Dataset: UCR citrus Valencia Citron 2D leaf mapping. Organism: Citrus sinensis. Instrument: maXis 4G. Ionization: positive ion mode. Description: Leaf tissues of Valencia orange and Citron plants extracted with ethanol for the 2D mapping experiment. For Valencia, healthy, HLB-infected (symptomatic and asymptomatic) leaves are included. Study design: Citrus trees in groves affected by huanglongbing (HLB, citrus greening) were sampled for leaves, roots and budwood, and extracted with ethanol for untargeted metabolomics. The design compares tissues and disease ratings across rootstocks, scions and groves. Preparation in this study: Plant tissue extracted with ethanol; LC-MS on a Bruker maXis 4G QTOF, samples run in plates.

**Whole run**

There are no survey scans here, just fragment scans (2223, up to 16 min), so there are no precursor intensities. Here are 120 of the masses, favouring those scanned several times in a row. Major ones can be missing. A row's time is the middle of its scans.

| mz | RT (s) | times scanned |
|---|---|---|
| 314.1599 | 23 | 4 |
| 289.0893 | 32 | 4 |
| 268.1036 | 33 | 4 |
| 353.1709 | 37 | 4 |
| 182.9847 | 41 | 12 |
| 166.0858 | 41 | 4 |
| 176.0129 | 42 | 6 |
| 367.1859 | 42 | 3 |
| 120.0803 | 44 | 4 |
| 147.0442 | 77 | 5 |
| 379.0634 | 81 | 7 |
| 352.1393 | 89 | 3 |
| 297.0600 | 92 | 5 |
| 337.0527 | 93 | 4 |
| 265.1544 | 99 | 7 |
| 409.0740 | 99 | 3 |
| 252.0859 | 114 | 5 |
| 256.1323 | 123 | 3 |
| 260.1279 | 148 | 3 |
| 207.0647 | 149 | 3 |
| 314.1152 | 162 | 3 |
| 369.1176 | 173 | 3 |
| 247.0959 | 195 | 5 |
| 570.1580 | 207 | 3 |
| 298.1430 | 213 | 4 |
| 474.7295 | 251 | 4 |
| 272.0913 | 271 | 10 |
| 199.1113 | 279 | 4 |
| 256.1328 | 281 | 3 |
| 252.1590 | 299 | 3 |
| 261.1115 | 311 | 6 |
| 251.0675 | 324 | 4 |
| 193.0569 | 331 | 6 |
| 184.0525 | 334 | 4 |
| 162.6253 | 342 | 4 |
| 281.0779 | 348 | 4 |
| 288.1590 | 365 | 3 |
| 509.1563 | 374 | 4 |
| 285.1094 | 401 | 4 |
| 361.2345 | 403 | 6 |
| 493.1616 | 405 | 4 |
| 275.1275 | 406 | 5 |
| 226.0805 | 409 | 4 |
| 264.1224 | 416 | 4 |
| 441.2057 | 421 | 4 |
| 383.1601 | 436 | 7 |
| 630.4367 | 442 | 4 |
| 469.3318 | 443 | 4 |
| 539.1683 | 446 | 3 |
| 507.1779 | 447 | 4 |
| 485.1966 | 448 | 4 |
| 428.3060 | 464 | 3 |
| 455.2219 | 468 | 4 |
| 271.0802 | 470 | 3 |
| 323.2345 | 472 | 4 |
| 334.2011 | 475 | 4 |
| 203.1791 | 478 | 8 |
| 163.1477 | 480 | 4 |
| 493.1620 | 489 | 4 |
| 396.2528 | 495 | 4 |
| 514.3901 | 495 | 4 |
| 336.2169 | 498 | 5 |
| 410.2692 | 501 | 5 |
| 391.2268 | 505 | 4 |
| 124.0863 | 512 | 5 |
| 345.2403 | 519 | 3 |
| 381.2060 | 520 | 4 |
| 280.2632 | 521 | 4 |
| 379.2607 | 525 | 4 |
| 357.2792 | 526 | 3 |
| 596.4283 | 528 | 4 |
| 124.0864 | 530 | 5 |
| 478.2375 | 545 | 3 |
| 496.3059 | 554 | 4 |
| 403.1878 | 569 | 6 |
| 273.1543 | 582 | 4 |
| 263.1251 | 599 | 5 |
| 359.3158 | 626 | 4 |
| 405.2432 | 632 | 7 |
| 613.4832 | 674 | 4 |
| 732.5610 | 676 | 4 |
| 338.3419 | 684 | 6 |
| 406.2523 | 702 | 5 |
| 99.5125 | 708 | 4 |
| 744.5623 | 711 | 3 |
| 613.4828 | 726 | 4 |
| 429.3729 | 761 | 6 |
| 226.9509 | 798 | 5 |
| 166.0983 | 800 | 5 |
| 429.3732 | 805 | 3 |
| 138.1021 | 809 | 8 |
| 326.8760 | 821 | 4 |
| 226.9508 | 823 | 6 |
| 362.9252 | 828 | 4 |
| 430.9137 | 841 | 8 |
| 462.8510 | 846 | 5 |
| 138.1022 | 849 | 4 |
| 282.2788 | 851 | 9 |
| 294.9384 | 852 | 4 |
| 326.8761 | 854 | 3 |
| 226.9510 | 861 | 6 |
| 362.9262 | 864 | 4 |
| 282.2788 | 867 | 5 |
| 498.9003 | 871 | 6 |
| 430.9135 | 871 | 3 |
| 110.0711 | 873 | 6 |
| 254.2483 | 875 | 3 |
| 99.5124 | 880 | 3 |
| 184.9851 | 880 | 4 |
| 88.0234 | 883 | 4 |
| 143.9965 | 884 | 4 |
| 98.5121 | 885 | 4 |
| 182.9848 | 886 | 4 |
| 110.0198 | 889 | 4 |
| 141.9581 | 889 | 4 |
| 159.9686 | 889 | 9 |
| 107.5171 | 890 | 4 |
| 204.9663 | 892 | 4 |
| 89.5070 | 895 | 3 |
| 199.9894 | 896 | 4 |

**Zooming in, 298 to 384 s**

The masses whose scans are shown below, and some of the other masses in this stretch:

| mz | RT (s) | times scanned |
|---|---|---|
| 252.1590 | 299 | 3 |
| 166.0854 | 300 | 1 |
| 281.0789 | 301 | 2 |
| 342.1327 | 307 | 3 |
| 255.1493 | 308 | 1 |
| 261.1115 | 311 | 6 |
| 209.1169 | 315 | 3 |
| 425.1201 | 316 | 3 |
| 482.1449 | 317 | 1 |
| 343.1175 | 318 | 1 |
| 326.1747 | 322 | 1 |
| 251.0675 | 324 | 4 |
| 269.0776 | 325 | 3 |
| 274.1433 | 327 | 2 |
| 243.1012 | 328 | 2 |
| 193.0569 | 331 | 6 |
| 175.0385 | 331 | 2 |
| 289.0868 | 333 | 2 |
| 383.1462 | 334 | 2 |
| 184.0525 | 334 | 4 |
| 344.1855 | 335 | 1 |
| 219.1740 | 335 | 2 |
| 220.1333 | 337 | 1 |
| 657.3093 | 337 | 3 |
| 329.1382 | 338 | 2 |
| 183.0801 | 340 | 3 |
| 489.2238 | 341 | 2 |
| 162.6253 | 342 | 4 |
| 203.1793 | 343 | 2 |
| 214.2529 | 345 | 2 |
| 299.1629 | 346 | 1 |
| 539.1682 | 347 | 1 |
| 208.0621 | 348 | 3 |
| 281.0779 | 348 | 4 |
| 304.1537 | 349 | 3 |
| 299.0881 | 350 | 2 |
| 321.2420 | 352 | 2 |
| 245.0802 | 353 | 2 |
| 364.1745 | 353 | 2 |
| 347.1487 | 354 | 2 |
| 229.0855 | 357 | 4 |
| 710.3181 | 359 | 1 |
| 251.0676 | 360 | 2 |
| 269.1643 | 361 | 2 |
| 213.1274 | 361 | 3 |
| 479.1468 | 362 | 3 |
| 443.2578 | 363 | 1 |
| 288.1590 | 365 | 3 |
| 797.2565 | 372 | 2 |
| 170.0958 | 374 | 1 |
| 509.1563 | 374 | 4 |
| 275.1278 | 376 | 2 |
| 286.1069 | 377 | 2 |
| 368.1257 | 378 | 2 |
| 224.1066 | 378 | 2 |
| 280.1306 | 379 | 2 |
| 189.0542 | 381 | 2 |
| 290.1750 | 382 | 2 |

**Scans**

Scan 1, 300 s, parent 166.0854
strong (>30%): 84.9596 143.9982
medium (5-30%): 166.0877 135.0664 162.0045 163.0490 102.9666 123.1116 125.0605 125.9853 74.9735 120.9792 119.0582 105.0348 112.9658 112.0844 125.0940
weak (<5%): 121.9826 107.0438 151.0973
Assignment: Tentative composition C9H12NO2+. May be an in-source fragment. Some main peaks are unassigned, so the spectrum may be mixed.

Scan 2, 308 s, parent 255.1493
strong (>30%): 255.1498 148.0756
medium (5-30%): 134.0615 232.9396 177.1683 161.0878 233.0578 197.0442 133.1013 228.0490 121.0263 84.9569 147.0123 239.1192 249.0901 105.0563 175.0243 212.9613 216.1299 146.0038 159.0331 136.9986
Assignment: Tentative composition C16H19N2O+.

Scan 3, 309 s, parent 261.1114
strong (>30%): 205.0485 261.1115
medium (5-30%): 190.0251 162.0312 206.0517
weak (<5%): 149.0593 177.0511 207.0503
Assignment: C15H17O4+; most likely C15H16O4 as [M+H]+. No structure assigned. Estimated probability 0.98. Likely class: Coumarins and derivatives.
Peak assignments:
  162.0312: C9H6O3+•
  190.0251: C10H6O4+•
  205.0485: C11H9O4+ loss of C4H8
  261.1115: C15H17O4+ (precursor)

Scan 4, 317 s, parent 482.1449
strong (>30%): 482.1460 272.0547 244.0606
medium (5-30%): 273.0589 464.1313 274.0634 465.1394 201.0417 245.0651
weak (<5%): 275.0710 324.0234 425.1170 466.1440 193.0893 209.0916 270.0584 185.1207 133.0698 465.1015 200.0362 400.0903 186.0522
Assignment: C25H24NO9+; most likely C25H23NO9 as [M+H]+. No structure assigned. Estimated probability 0.94.
Peak assignments:
  244.0606: C13H10NO4+
  272.0547: C14H10NO5+
  275.0710: C18H11O3+
  464.1313: C25H22NO8+ loss of H2O
  482.1460: C25H24NO9+ (precursor)

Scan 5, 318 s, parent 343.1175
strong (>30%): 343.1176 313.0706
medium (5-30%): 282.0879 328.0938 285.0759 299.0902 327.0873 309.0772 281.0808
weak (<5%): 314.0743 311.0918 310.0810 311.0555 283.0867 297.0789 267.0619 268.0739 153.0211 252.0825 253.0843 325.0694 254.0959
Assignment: C19H18O6, seen as [M+H]+. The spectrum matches Scutellarein tetramethyl ether, COc1ccc(-c2cc(=O)c3c(OC)c(OC)c(OC)cc3o2)cc1 (MSI level 2). Class: Flavonoids.
Peak assignments:
  253.0843: C16H13O3+ loss of C3H6O3
  281.0808: C17H13O4+ loss of C2H6O2
  282.0879: C17H14O4+•
  285.0759: C16H13O5+ loss of C3H6O
  299.0902: C17H15O5+ loss of C2H4O
  311.0918: C18H15O5+ loss of CH4O
  313.0706: C17H13O6+ loss of C2H6
  328.0938: C18H16O6+•
  343.1176: C19H19O6+ (precursor)

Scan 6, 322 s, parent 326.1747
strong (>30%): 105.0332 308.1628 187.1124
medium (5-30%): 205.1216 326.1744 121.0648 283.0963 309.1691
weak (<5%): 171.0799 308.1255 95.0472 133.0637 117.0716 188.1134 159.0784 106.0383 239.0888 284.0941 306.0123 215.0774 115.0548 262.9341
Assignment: C20H24NO3+; most likely C20H23NO3 as [M+H]+. No structure assigned. Estimated probability 0.92.
Peak assignments:
  105.0332: C7H5O+
  121.0648: C8H9O+
  205.1216: C13H17O2+
  308.1628: C20H22NO2+ loss of H2O
  326.1744: C20H24NO3+ (precursor)

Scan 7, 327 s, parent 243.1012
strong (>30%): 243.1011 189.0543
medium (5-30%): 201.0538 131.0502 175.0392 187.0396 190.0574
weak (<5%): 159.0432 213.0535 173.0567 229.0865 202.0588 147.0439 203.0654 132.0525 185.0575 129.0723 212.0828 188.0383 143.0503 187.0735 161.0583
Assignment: Ion formula C15H15O3+; adduct and structure open. Estimated probability 1.00. Likely class: Coumarins and derivatives.
Peak assignments:
  147.0439: C9H7O2+ loss of C6H8O
  159.0432: C10H7O2+ loss of C5H8O
  175.0392: C10H7O3+ loss of C5H8
  189.0543: C11H9O3+ loss of C4H6
  201.0538: C12H9O3+ loss of C3H6
  213.0535: C13H9O3+ loss of C2H6
  229.0865: C14H13O3+ loss of CH2
  243.1011: C15H15O3+ (precursor)

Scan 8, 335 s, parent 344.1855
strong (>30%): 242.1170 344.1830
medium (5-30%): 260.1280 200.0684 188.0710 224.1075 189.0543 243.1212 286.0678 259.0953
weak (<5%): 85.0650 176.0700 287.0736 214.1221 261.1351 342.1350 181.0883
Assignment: Ion formula C20H26NO4+; adduct and structure open. Estimated probability 1.00. Likely class: Quinolines and derivatives.
Peak assignments:
  188.0710: C11H10NO2+
  189.0543: C11H9O3+
  224.1075: C15H14NO+
  242.1170: C15H16NO2+
  259.0953: C15H15O4+ loss of C5H11N
  260.1280: C15H18NO3+ loss of C5H8O
  344.1830: C20H26NO4+ (precursor)

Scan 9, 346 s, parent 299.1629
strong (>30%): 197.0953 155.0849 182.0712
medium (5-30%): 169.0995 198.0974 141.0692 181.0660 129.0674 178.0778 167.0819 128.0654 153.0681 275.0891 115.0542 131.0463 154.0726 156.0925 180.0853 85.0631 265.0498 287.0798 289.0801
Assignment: Ion formula C19H23O3+; adduct and structure open. Estimated probability 0.96.
Peak assignments:
  115.0542: C9H7+
  141.0692: C11H9+
  155.0849: C12H11+
  178.0778: C14H10+•
  182.0712: C13H10O+•
  197.0953: C14H13O+

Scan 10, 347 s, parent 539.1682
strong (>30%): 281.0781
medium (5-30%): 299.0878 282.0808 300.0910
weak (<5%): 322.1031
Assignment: Ion formula C30H28NaO8+; adduct and structure open. Estimated probability 0.99.
Peak assignments:
  281.0781: C15H14NaO4+
  299.0878: C15H16NaO5+

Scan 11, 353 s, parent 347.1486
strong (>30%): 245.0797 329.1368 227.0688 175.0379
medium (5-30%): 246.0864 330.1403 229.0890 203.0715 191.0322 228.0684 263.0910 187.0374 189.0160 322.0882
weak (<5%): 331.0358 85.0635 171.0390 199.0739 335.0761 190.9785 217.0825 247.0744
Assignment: C19H23O6+; most likely C19H22O6 as [M+H]+. No structure assigned. Estimated probability 0.97. Likely class: Coumarins and derivatives.
Peak assignments:
  175.0379: C10H7O3+
  187.0374: C11H7O3+
  191.0322: C10H7O4+
  199.0739: C13H11O2+
  227.0688: C14H11O3+
  245.0797: C14H13O4+
  246.0864: C14H14O4+•
  263.0910: C14H15O5+ loss of C5H8O
  329.1368: C19H21O5+ loss of H2O
Structure candidates for C19H22O6 [M+H]+, most likely first:
  CC(C)CC(=O)OC1C(O)c2c(ccc3ccc(=O)oc23)OC1(C)C, p=0.47
  CCC(C)C(=O)OC1C(O)c2c(ccc3ccc(=O)oc23)OC1(C)C, p=0.08
  CC(C)CC(=O)OC1c2c(ccc3ccc(=O)oc23)OC(C)(C)C1O, p=0.03
  not listed, p=0.42

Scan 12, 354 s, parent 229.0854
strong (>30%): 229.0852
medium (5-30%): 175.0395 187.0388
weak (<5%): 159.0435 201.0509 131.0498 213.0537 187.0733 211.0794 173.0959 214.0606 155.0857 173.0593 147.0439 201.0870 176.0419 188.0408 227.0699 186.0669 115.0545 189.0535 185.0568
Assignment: C14H13O3+; most likely C14H12O3 as [M+H]+. No structure assigned. Estimated probability 0.97.
Peak assignments:
  115.0545: C9H7+
  147.0439: C9H7O2+ loss of C5H6O
  155.0857: C12H11+ loss of C2H2O3
  159.0435: C10H7O2+ loss of C4H6O
  173.0593: C11H9O2+ loss of C3H4O
  173.0959: C12H13O+ loss of C2O2
  175.0395: C10H7O3+ loss of C4H6
  187.0388: C11H7O3+ loss of C3H6
  189.0535: C11H9O3+ loss of C3H4
  213.0537: C13H9O3+ loss of CH4
  229.0852: C14H13O3+ (precursor)
Structure candidates for C14H12O3 [M+H]+, most likely first:
  Seselin, CC1(C)C=Cc2c(ccc3ccc(=O)oc23)O1, p=0.19
  Xanthyletin, CC1(C)C=Cc2cc3ccc(=O)oc3cc2O1, p=0.11
  not listed, p=0.70

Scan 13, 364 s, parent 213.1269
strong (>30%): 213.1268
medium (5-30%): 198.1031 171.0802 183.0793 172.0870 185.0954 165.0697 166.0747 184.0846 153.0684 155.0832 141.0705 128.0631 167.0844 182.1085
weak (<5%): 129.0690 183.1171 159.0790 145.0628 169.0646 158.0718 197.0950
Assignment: Ion formula C15H17O+; adduct and structure open. Estimated probability 1.00.
Peak assignments:
  129.0690: C10H9+ loss of C5H8O
  153.0684: C12H9+ loss of C3H8O
  158.0718: C11H10O+•
  159.0790: C11H11O+ loss of C4H6
  165.0697: C13H9+
  167.0844: C13H11+ loss of C2H6O
  169.0646: C12H9O+ loss of C3H8
  171.0802: C12H11O+ loss of C3H6
  172.0870: C12H12O+•
  182.1085: C14H14+•
  183.0793: C13H11O+ loss of C2H6
  183.1171: C14H15+ loss of CH2O
  185.0954: C13H13O+ loss of C2H4
  197.0950: C14H13O+ loss of CH4
  198.1031: C14H14O+•
  213.1268: C15H17O+ (precursor)

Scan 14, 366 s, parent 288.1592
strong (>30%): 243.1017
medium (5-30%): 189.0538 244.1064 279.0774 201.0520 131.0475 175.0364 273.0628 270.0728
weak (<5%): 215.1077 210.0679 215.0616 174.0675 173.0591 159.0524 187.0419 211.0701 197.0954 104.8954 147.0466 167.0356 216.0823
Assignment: Ion formula C17H22NO3+; adduct and structure open. A better scan would help confirm this. Estimated probability 0.97.
Peak assignments:
  173.0591: C11H9O2+
  189.0538: C11H9O3+ loss of C6H13N
  243.1017: C15H15O3+ loss of C2H7N

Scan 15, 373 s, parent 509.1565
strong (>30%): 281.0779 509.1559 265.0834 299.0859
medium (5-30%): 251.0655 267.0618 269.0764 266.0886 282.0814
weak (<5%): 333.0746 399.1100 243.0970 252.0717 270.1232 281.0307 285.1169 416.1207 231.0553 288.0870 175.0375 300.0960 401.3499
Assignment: C29H26NaO7+; most likely C29H26O7 as [M+Na]+. No structure assigned. Estimated probability 0.89.
Peak assignments:
  243.0970: C13H16NaO3+
  265.0834: C15H14NaO3+
  267.0618: C14H12NaO4+
  269.0764: C14H14NaO4+
  281.0779: C15H14NaO4+
  333.0746: C20H13O5+
  509.1559: C29H26NaO7+ (precursor)

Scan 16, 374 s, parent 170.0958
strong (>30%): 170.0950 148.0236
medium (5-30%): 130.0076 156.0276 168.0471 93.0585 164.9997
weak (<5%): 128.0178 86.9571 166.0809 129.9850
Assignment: Tentative composition C12H12N+.

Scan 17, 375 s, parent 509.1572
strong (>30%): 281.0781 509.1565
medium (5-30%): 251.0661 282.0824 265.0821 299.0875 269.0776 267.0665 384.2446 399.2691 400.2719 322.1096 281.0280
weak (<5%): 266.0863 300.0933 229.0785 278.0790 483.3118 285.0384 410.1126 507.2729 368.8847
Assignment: Reads as metal adduct ion. Estimated probability 0.57.

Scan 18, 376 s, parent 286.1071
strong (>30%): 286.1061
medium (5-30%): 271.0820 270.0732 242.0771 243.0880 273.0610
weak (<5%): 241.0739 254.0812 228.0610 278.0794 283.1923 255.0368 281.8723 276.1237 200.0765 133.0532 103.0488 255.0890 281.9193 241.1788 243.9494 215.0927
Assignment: C16H16NO4+; most likely C16H15NO4 as [M+H]+. No structure assigned. Estimated probability 0.77.
Peak assignments:
  241.0739: C14H11NO3+•
  243.0880: C14H13NO3+•
  254.0812: C15H12NO3+ loss of CH4O
  271.0820: C15H13NO4+•
  286.1061: C16H16NO4+ (precursor)
Structure candidates, most likely first:
  Tectochrysin, COc1cc(O)c2c(=O)cc(-c3ccccc3)oc2c1 as [M+NH4]+, p=0.11
  1,2-dimethoxy-4,7-dimethylphenoxazin-3-one, COc1c2nc3ccc(C)cc3oc-2c(C)c(=O)c1OC as [M+H]+, p=0.04
  not listed, p=0.85

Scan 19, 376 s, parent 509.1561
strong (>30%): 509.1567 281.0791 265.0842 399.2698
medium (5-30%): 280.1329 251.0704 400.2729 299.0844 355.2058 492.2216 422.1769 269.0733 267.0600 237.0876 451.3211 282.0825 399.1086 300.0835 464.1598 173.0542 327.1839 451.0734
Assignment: C29H26NaO7+; most likely C29H26O7 as [M+Na]+. No structure assigned. A better scan would help confirm this. Estimated probability 0.86.
Peak assignments:
  237.0876: C14H14NaO2+
  251.0704: C16H11O3+
  509.1567: C29H26NaO7+ (precursor)

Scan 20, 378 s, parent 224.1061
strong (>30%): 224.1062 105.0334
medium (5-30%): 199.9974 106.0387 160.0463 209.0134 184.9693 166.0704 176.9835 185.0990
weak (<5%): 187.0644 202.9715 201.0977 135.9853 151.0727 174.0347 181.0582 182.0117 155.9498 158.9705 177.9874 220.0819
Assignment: Ion formula C15H14NO+; adduct and structure open. A better scan would help confirm this. Estimated probability 0.98.
Peak assignments:
  105.0334: C7H5O+
  224.1062: C15H14NO+ (precursor)

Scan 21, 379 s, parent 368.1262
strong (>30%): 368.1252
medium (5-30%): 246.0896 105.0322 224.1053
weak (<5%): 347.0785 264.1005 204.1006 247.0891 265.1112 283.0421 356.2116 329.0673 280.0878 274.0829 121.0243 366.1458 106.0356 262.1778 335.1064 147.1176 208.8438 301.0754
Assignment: Tentative composition C22H19NNaO3+. Another ion of the same compound would help confirm this.

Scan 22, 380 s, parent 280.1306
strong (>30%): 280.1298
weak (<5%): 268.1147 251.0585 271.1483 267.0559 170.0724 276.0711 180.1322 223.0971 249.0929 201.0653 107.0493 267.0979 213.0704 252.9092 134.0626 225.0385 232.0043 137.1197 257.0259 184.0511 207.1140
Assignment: Ion formula C16H19NNaO2+; adduct and structure open. Another ion of the same compound would help confirm this.

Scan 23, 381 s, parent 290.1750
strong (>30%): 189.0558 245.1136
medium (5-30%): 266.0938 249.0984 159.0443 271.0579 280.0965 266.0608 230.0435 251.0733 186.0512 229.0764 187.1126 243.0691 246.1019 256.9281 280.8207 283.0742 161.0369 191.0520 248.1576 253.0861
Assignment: Ion formula C17H24NO3+; adduct and structure open. A better scan would help confirm this. Some main peaks are unassigned, so the spectrum may be mixed.

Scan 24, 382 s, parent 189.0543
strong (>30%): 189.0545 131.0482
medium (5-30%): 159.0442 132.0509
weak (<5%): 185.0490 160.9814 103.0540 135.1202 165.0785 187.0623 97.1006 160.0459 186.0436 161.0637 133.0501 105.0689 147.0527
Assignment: C11H9O3+; most likely C11H8O3 as [M+H]+. No structure assigned. A better scan would help confirm this. Estimated probability 0.80.
Peak assignments:
  103.0540: C8H7+ loss of C3H2O3
  131.0482: C9H7O+ loss of C2H2O2
  159.0442: C10H7O2+ loss of CH2O
  189.0545: C11H9O3+ (precursor)
Structure candidates for C11H8O3 [M+H]+, most likely first:
  7H-benzo[f][1,3]benzodioxol-8-one, O=C1CC=Cc2cc3c(cc21)OCO3, p=0.05
  5H-benzo[f][1,3]benzodioxol-6-one, O=C1C=Cc2cc3c(cc2C1)OCO3, p=0.04
  C1=CC2OC1c1cc3c(cc12)OCO3, p=0.03
  not listed, p=0.88

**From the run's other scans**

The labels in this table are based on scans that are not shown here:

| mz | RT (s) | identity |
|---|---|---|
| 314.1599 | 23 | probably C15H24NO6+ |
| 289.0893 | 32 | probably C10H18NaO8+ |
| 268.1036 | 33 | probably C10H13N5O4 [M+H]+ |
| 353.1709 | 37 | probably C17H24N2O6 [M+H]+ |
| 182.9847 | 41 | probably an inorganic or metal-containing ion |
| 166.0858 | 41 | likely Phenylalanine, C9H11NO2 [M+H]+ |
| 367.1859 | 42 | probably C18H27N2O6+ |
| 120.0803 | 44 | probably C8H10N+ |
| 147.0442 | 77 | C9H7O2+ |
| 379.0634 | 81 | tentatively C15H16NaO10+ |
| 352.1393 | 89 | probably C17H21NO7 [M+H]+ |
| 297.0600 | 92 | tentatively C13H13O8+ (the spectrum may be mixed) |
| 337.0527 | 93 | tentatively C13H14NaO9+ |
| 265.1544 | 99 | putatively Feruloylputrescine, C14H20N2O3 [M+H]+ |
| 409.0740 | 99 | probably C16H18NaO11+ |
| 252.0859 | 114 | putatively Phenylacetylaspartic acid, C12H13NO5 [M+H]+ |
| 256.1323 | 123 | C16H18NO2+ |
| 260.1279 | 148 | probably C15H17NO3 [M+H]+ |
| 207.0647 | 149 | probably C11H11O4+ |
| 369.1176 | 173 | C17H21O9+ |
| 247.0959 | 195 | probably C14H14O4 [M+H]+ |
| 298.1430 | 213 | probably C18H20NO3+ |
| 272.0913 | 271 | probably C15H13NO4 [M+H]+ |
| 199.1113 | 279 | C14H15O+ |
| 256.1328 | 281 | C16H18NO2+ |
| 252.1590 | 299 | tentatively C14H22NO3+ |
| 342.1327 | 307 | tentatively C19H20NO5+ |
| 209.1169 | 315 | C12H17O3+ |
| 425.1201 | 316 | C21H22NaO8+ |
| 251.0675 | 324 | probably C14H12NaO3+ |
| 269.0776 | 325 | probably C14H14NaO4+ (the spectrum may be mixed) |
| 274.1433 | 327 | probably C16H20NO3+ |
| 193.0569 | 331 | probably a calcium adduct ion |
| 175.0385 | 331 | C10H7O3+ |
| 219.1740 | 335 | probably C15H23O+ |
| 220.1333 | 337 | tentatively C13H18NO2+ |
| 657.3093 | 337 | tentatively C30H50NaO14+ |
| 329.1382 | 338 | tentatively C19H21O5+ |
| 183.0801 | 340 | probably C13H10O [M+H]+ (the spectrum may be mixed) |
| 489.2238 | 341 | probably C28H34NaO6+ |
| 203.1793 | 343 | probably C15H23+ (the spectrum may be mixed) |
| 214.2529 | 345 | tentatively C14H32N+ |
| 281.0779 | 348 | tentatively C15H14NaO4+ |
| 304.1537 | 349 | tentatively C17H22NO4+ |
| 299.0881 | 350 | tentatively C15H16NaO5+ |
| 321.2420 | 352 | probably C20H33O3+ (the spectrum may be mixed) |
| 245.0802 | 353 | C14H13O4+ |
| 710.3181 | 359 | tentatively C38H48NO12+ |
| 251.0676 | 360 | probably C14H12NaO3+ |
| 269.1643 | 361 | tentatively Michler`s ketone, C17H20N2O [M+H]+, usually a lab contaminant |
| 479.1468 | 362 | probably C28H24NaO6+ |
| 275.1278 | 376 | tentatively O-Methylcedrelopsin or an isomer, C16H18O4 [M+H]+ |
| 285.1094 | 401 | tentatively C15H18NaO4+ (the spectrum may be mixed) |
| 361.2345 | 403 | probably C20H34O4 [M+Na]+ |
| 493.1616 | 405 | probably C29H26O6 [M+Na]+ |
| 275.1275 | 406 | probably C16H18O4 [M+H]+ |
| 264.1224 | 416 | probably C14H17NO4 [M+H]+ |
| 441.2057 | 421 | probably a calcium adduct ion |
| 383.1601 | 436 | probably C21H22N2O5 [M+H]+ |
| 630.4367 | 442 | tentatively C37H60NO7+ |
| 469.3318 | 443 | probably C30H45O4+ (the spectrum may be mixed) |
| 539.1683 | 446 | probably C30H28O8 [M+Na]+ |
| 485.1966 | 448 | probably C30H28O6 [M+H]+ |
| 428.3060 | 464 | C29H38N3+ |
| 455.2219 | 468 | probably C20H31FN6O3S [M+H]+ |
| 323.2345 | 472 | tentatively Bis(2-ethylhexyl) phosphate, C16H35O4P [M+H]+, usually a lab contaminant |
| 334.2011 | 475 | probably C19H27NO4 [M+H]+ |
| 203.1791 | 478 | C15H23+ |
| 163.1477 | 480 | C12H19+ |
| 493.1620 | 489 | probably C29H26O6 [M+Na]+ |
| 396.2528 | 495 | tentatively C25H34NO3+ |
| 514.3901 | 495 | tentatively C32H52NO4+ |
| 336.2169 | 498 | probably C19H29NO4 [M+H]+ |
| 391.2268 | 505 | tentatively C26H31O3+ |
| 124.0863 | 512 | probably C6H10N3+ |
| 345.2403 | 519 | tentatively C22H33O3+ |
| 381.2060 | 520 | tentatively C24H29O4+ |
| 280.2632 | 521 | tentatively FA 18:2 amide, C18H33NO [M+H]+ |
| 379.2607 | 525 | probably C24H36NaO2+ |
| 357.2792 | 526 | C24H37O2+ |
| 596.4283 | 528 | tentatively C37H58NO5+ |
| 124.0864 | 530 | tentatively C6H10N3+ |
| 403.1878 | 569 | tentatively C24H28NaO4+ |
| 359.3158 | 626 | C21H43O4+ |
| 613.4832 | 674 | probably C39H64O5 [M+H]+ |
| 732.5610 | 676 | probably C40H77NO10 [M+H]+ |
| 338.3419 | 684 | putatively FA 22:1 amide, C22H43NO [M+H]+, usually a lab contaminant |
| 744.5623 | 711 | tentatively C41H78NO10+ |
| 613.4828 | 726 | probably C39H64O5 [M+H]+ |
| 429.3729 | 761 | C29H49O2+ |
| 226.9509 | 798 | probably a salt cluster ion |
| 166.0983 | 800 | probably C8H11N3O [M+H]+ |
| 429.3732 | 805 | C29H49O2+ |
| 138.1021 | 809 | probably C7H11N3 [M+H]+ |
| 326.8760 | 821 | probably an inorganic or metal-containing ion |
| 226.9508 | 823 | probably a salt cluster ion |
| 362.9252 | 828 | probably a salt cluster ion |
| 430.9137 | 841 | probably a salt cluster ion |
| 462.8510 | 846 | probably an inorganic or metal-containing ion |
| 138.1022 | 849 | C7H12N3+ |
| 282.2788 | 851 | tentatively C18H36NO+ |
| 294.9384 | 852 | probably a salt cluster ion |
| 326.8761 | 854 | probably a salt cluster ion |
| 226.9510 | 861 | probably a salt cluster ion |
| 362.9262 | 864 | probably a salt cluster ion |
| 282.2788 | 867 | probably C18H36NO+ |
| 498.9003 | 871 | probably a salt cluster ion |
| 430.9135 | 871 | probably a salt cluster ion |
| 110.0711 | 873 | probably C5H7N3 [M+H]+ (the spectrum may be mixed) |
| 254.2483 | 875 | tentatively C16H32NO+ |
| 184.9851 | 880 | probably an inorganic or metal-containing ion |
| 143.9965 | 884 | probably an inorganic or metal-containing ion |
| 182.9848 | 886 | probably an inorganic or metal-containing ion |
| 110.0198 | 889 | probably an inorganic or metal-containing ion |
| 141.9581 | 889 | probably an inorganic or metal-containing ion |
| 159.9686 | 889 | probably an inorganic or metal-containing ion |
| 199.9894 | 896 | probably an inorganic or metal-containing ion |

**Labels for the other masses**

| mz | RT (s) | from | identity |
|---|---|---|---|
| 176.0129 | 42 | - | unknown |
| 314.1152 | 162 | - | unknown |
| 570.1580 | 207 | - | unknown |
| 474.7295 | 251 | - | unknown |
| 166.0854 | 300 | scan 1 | tentatively C9H12NO2+ (the spectrum may be mixed) |
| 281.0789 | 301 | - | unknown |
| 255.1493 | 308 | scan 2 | tentatively C16H19N2O+ |
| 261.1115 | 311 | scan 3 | probably C15H16O4 [M+H]+ |
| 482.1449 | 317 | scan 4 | probably C25H23NO9 [M+H]+ |
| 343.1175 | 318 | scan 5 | putatively Scutellarein tetramethyl ether, C19H18O6 [M+H]+ |
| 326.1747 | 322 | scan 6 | probably C20H23NO3 [M+H]+ |
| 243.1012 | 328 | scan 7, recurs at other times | C15H15O3+ (perhaps background, or a peak's tail) |
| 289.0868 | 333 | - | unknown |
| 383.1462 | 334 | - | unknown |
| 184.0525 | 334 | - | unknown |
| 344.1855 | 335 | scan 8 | C20H26NO4+ |
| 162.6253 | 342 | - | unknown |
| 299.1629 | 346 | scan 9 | C19H23O3+ |
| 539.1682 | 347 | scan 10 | C30H28NaO8+ |
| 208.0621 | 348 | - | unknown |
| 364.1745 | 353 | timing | probably [M+NH4]+ of the molecule that gives 347.1487 (C19H22O6) |
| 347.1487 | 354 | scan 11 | probably C19H22O6 [M+H]+ |
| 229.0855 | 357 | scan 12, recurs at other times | probably C14H12O3 [M+H]+ (perhaps background, or a peak's tail) |
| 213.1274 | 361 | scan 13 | C15H17O+ |
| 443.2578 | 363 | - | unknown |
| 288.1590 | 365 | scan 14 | probably C17H22NO3+ |
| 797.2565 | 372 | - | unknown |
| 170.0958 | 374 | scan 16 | tentatively C12H12N+ |
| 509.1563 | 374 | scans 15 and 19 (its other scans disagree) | probably C29H26O7 [M+Na]+ |
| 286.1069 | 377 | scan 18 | probably C16H15NO4 [M+H]+ |
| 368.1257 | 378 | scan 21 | tentatively C22H19NNaO3+ |
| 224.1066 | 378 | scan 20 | probably C15H14NO+ |
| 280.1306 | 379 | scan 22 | probably C16H19NNaO2+ |
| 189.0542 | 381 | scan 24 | probably C11H8O3 [M+H]+ |
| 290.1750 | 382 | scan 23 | probably C17H24NO3+ (the spectrum may be mixed) |
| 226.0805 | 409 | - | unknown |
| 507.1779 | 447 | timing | probably [M+Na]+ of the molecule that gives 485.1966 (C30H28O6) |
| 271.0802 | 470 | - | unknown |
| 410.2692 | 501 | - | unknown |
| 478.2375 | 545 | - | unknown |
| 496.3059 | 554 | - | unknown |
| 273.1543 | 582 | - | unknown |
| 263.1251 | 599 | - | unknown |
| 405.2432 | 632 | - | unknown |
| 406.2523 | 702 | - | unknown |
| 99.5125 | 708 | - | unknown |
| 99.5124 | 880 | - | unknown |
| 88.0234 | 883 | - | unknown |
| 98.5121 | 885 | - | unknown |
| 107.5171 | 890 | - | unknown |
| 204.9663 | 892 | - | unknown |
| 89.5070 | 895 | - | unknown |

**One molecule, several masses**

- At 354 s, 2 masses probably come from one molecule, C19H22O6: 347.1487 [M+H]+ and 364.1745 [M+NH4]+.
- At 448 s, 2 masses probably come from one molecule, C30H28O6: 485.1966 [M+H]+ and 507.1779 [M+Na]+.